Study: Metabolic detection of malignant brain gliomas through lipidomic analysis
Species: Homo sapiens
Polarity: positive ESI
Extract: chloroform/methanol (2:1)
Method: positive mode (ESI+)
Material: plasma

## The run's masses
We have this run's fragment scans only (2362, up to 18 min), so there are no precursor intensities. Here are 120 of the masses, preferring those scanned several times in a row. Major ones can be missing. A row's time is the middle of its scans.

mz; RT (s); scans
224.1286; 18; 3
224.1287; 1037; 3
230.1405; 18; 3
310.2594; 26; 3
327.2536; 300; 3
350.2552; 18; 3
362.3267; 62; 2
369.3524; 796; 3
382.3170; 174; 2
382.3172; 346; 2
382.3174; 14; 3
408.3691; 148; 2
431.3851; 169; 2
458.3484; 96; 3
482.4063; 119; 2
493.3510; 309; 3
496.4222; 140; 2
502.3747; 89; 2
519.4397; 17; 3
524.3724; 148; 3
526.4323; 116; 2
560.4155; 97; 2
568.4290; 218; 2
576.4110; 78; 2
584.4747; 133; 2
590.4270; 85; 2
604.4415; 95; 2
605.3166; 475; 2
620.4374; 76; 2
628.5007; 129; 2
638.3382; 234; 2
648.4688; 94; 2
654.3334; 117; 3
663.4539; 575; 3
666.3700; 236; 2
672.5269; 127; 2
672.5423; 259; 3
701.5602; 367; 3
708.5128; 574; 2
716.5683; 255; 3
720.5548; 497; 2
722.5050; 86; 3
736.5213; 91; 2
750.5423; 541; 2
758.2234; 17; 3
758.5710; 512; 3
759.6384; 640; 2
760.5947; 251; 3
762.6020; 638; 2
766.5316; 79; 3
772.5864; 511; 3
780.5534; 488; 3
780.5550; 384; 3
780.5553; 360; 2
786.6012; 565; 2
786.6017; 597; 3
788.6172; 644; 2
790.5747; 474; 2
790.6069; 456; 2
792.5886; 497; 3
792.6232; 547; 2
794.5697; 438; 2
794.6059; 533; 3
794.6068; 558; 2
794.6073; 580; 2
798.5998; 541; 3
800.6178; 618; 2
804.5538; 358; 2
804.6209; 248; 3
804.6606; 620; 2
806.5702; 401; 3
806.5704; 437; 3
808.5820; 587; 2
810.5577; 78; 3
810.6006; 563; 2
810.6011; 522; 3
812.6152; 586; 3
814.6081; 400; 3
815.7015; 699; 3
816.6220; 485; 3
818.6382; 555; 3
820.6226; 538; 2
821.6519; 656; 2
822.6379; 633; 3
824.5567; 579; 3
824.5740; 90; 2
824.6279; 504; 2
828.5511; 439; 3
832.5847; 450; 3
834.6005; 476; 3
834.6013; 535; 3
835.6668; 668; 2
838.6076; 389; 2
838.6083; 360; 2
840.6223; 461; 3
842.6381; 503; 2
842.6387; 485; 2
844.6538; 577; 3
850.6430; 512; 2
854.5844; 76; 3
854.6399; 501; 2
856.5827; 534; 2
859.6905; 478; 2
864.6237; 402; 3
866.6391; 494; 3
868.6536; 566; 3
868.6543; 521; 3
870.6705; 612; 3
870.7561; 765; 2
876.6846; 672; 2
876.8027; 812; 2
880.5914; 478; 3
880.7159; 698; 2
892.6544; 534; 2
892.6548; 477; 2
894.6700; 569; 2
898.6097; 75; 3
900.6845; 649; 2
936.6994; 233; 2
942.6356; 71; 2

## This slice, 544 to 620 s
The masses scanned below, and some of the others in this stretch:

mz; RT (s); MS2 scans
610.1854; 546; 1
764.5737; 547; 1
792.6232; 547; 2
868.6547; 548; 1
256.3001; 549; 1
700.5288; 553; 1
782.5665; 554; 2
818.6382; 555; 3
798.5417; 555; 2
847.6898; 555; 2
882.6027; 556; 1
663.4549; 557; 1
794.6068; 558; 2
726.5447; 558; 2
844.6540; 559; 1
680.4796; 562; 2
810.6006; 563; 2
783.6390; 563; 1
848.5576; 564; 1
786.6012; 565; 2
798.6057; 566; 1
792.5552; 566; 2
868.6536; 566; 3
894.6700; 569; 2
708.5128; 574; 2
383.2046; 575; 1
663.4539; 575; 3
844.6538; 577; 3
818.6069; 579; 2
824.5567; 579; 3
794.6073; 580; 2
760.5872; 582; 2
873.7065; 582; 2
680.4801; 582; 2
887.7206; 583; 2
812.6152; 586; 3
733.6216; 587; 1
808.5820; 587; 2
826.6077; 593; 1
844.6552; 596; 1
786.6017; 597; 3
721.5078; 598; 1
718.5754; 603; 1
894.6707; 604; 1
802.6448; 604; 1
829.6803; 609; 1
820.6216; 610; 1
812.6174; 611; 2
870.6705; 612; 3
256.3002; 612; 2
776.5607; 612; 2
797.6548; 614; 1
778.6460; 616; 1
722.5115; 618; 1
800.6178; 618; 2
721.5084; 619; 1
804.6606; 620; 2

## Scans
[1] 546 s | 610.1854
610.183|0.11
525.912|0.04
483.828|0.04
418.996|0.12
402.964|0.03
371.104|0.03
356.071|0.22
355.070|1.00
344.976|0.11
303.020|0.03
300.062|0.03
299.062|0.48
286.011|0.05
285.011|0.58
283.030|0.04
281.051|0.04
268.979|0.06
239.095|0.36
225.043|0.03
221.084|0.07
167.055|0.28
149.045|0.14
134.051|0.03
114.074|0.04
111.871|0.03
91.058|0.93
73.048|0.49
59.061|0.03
Likely siloxane background ion. (p = 0.95)

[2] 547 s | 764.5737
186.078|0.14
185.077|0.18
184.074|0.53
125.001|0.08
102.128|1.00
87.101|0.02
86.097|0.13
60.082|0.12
Small ions: 102.128 C6H16N+, 86.097 C5H12N+, 60.082 C3H10N+. Formula: undetermined. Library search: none.

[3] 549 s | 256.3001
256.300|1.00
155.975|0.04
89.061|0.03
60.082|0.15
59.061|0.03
Ion formula C17H38N+; adduct and structure open. (p = 1.00).
Fragment ions: 60.082 C3H10N+; 256.300 precursor

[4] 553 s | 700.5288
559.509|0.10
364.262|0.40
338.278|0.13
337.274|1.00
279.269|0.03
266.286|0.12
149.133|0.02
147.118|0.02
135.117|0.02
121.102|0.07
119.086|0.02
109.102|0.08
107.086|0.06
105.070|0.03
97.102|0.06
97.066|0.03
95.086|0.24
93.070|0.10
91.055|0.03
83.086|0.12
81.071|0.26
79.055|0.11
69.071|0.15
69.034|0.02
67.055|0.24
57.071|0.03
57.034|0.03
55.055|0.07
C39H75NO7P+; most likely C39H74NO7P as [M+H]+. No structure assigned. (p = 0.99). Likely class: Glycerophospholipids.
Fragment ions: 55.055 C4H7+; 67.055 C5H7+; 69.071 C5H9+; 79.055 C6H7+; 81.071 C6H9+; 83.086 C6H11+; 93.070 C7H9+; 95.086 C7H11+; 97.102 C7H13+; 107.086 C8H11+; 109.102 C8H13+; 121.102 C9H13+; 266.286 C18H36N+; 337.274 C21H37O3+; 364.262 C18H39NO4P+; 559.509 C37H67O3+

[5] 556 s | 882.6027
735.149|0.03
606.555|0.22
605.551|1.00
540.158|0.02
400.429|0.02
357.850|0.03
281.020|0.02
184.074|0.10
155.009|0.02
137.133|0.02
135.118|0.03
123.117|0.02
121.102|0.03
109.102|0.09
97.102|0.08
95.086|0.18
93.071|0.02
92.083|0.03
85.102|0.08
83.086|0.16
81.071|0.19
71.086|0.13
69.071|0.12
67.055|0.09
C45H89NO13P+; most likely C45H85O13P as [M+NH4]+. No structure assigned. (p = 0.84). Likely class: Glycerophospholipids.
Fragment ions: 67.055 C5H7+; 69.071 C5H9+; 71.086 C5H11+; 81.071 C6H9+; 83.086 C6H11+; 85.102 C6H13+; 95.086 C7H11+; 97.102 C7H13+; 109.102 C8H13+; 184.074 C5H15NO4P+; 605.551 C39H73O4+

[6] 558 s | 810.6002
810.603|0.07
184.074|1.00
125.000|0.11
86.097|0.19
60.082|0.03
Lipid: PC 38:4 (C46H84NO8P, [M+H]+). Only the total of carbons and double bonds is known.
Fragment ions: 86.097 C5H12N+; 125.000 C2H6O4P+; 184.074 C5H15NO4P+; 810.603 precursor

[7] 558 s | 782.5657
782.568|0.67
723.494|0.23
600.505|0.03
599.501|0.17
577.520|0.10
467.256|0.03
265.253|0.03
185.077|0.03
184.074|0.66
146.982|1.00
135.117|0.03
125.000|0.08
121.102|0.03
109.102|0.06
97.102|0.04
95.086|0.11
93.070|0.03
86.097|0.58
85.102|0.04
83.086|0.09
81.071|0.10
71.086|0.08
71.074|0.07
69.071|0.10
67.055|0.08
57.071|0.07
C42H82NNaO8P+; most likely C42H82NO8P as [M+Na]+. No structure assigned. (p = 0.73). Likely class: Glycerophospholipids.
Fragment ions: 57.071 C4H9+; 67.055 C5H7+; 69.071 C5H9+; 71.086 C5H11+; 81.071 C6H9+; 83.086 C6H11+; 86.097 C5H12N+; 95.086 C7H11+; 97.102 C7H13+; 109.102 C8H13+; 146.982 C2H5NaO4P+; 723.494 C39H73NaO8P+ loss of C3H9N; 782.568 precursor

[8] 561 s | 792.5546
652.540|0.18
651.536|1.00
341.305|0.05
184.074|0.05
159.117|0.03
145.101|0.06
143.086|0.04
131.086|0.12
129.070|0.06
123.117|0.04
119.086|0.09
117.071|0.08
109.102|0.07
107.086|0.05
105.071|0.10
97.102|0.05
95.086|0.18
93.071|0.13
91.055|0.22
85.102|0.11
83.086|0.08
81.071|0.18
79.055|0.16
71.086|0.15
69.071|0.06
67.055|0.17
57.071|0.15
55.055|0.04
[M+H]+ of PE 40:6, C45H78NO8P (rule-based lipid annotation). Sum composition; the individual chains are not resolved.
Fragment ions: 57.071 C4H9+; 67.055 C5H7+; 69.071 C5H9+; 71.086 C5H11+; 79.055 C6H7+; 81.071 C6H9+; 83.086 C6H11+; 85.102 C6H13+; 91.055 C7H7+; 93.071 C7H9+; 95.086 C7H11+; 97.102 C7H13+; 105.071 C8H9+; 107.086 C8H11+; 109.102 C8H13+; 117.071 C9H9+; 119.086 C9H11+; 129.070 C10H9+; 131.086 C10H11+; 145.101 C11H13+

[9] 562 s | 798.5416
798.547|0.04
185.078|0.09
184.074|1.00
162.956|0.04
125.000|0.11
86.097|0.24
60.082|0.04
Elutes with scan 7, and the two masses fit one molecule, C42H82NO8P, as [M+Na]+ there and [M+K]+ here. Likely the lipid PC 34:1 (C42H82NO8P, [M+K]+). This ion alone may not settle the call. (p = 0.70).
Fragment ions: 60.082 C3H10N+; 86.097 C5H12N+; 798.547 precursor

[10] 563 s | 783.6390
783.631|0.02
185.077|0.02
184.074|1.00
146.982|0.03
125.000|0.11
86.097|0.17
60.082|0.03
C45H88N2O6P+; most likely C45H87N2O6P as [M+H]+. No structure assigned. (p = 0.97). Likely class: Sphingolipids.
Fragment ions: 86.097 C5H12N+; 125.000 C2H6O4P+; 184.074 C5H15NO4P+

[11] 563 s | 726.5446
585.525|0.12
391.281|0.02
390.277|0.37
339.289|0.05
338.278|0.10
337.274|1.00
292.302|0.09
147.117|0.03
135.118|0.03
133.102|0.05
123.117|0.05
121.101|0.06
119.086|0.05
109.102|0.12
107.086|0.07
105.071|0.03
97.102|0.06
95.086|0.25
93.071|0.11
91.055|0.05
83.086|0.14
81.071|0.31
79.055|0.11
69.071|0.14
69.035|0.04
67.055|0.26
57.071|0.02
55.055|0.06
[M+H]+ of PE O-36:4, C41H76NO7P. (p = 0.95).
Fragment ions: 55.055 C4H7+; 67.055 C5H7+; 69.035 C4H5O+; 69.071 C5H9+; 79.055 C6H7+; 81.071 C6H9+; 83.086 C6H11+; 91.055 C7H7+; 93.071 C7H9+; 95.086 C7H11+; 97.102 C7H13+; 107.086 C8H11+; 109.102 C8H13+; 119.086 C9H11+; 121.101 C9H13+; 123.117 C9H15+; 133.102 C10H13+; 292.302 C20H38N+; 337.274 C21H37O3+; 390.277 C20H41NO4P+; 585.525 C39H69O3+

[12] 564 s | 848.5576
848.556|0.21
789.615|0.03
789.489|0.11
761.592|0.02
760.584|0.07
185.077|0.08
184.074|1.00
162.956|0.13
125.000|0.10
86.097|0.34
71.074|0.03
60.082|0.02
Comes out with scan 6, and the two masses fit one molecule, C46H84NO8P, as [M+H]+ there and [M+K]+ here. A weak lead: PC 38:4, C46H84NO8P, [M+K]+. This ion alone may not settle the call. (p = 0.59).
Fragment ions: 86.097 C5H12N+; 162.956 C2H5KO4P+; 760.584 C44H84KNO4P+ loss of C2O4; 789.489 C43H75KO8P+ loss of C3H9N; 848.556 precursor

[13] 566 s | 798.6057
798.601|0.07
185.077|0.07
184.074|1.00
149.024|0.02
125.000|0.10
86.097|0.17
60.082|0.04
Best ion formula, uncertain: C45H85NO8P+. (p = 0.89). Likely class: Glycerophospholipids.
Fragment ions: 60.082 C3H10N+; 86.097 C5H12N+; 125.000 C2H6O4P+; 184.074 C5H15NO4P+; 798.601 precursor

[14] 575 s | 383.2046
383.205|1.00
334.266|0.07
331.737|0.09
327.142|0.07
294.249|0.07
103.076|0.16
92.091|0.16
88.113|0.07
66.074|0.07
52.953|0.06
[M+Na]+ of C18H32O7; best candidate, uncertain: Tributyl citrate, CCCCOC(=O)CC(O)(CC(=O)OCCCC)C(=O)OCCCC.

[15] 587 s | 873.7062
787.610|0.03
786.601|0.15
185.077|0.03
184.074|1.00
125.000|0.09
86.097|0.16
C49H98N2O8P+; most likely C49H94NO8P as [M+NH4]+. No structure assigned. (p = 0.74).
Fragment ions: 86.097 C5H12N+; 125.000 C2H6O4P+; 184.074 C5H15NO4P+

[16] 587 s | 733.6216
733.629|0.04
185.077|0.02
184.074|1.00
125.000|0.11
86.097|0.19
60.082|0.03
Level 3: SM 36:0;O2 | C41H85N2O6P | [M+H]+. Sum composition; the individual chains are not resolved.
Fragment ions: 86.097 C5H12N+; 125.000 C2H6O4P+; 184.074 C5H15NO4P+; 733.629 precursor

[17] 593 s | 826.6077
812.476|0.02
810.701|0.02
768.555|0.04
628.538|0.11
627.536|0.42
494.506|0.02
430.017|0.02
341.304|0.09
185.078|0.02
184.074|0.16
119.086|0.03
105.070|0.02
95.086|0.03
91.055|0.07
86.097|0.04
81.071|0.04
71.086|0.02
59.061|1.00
Small ions: 91.055 C7H7+, 59.061 C2H7N2+. Formula: undetermined. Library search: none.

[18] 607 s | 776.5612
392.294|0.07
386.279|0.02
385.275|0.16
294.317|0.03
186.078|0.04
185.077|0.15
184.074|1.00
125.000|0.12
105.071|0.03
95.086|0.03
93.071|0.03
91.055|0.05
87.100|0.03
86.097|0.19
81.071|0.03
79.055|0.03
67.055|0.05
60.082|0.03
Ion formula C45H79NO7P+; adduct and structure open. (p = 0.98). Likely class: Glycerophospholipids.
Fragment ions: 67.055 C5H7+; 86.097 C5H12N+; 91.055 C7H7+; 125.000 C2H6O4P+; 184.074 C5H15NO4P+; 392.294 C20H43NO4P+

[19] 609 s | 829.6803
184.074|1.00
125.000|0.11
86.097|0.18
Best ion formula, uncertain: C47H94N2O7P+. (p = 0.64).
Fragment ions: 86.097 C5H12N+; 125.000 C2H6O4P+; 184.074 C5H15NO4P+

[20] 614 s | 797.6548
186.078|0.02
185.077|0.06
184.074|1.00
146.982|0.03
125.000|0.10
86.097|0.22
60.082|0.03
[M+H]+ of SM 41:3;O2, C46H89N2O6P. (p = 0.98).
Fragment ions: 86.097 C5H12N+; 125.000 C2H6O4P+; 184.074 C5H15NO4P+

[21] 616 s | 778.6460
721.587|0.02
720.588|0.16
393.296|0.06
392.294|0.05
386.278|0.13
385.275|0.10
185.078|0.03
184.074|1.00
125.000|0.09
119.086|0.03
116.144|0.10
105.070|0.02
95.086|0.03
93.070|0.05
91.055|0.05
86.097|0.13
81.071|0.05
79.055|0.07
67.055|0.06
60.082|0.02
Small ions: 116.144 C7H18N+, 93.070 C7H9+, 91.055 C7H7+, 86.097 C5H12N+, 81.071 C6H9+, 79.055 C6H7+, 67.055 C5H7+. Formula: undetermined. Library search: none.

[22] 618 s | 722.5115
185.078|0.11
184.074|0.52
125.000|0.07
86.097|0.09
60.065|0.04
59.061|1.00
Level 4: C41H73NO7P+.
Fragment ions: 86.097 C5H12N+; 125.000 C2H6O4P+; 184.074 C5H15NO4P+

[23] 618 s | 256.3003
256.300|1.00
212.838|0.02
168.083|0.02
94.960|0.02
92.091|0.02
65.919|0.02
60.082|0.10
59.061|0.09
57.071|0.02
C17H38N+; most likely C17H38N as [M]+. No structure assigned.

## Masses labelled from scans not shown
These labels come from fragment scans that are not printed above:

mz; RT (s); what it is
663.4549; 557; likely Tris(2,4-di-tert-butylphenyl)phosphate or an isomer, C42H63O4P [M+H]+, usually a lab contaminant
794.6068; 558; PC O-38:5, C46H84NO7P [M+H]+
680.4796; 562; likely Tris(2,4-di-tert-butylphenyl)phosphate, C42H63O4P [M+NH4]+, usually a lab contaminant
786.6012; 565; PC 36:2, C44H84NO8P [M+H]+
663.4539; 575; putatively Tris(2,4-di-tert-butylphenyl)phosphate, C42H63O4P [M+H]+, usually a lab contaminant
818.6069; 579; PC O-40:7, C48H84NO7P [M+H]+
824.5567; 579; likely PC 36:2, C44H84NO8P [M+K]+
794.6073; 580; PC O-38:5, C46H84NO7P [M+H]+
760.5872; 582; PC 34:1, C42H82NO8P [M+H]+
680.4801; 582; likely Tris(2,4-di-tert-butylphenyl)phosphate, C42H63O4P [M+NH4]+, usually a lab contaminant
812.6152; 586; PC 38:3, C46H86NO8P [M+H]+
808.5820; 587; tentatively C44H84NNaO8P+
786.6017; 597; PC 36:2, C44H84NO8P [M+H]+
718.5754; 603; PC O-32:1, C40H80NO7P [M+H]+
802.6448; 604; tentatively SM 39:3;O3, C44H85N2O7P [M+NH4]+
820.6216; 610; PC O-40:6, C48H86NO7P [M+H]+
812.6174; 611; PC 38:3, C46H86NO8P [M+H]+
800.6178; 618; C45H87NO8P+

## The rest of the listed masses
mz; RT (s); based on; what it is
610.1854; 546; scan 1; probably a siloxane background ion
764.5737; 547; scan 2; unknown
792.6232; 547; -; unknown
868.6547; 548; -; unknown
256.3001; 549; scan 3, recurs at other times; C17H38N+ (perhaps background, or a peak's tail)
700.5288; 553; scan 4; probably C39H74NO7P [M+H]+
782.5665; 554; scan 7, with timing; probably [M+Na]+ of the molecule that gives 798.5417 (likely PC 34:1)
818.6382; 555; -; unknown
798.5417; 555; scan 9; likely PC 34:1, C42H82NO8P [M+K]+
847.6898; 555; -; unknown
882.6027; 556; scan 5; probably C45H85O13P [M+NH4]+
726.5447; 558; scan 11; PE O-36:4, C41H76NO7P [M+H]+
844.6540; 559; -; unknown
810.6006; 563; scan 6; PC 38:4, C46H84NO8P [M+H]+
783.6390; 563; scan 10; probably C45H87N2O6P [M+H]+
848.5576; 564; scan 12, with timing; probably [M+K]+ of the molecule that gives 810.6006 (PC 38:4)
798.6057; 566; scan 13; tentatively C45H85NO8P+
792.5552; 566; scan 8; PE 40:6, C45H78NO8P [M+H]+
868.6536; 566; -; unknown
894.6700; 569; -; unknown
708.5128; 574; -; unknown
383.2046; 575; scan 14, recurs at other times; tentatively Tributyl citrate, C18H32O7 [M+Na]+, usually a lab contaminant (perhaps background, or a peak's tail)
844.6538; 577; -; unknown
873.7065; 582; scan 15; probably C49H94NO8P [M+NH4]+
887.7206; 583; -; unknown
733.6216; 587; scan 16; SM 36:0;O2, C41H85N2O6P [M+H]+
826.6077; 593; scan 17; unknown
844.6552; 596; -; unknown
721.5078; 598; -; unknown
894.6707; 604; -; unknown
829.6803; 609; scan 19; tentatively C47H94N2O7P+
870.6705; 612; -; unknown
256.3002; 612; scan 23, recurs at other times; probably C17H38N [M]+ (perhaps background, or a peak's tail)
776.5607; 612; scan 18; C45H79NO7P+
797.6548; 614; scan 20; SM 41:3;O2, C46H89N2O6P [M+H]+
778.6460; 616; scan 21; unknown
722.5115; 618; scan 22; C41H73NO7P+
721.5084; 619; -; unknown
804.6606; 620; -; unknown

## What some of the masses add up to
- At 555 s, 2 masses probably come from one molecule, likely PC 34:1 (C42H82NO8P): 798.5417 [M+K]+ and 782.5665 [M+Na]+.
- At 563 s, 2 masses probably come from one molecule, PC 38:4 (C46H84NO8P): 810.6006 [M+H]+ and 848.5576 [M+K]+.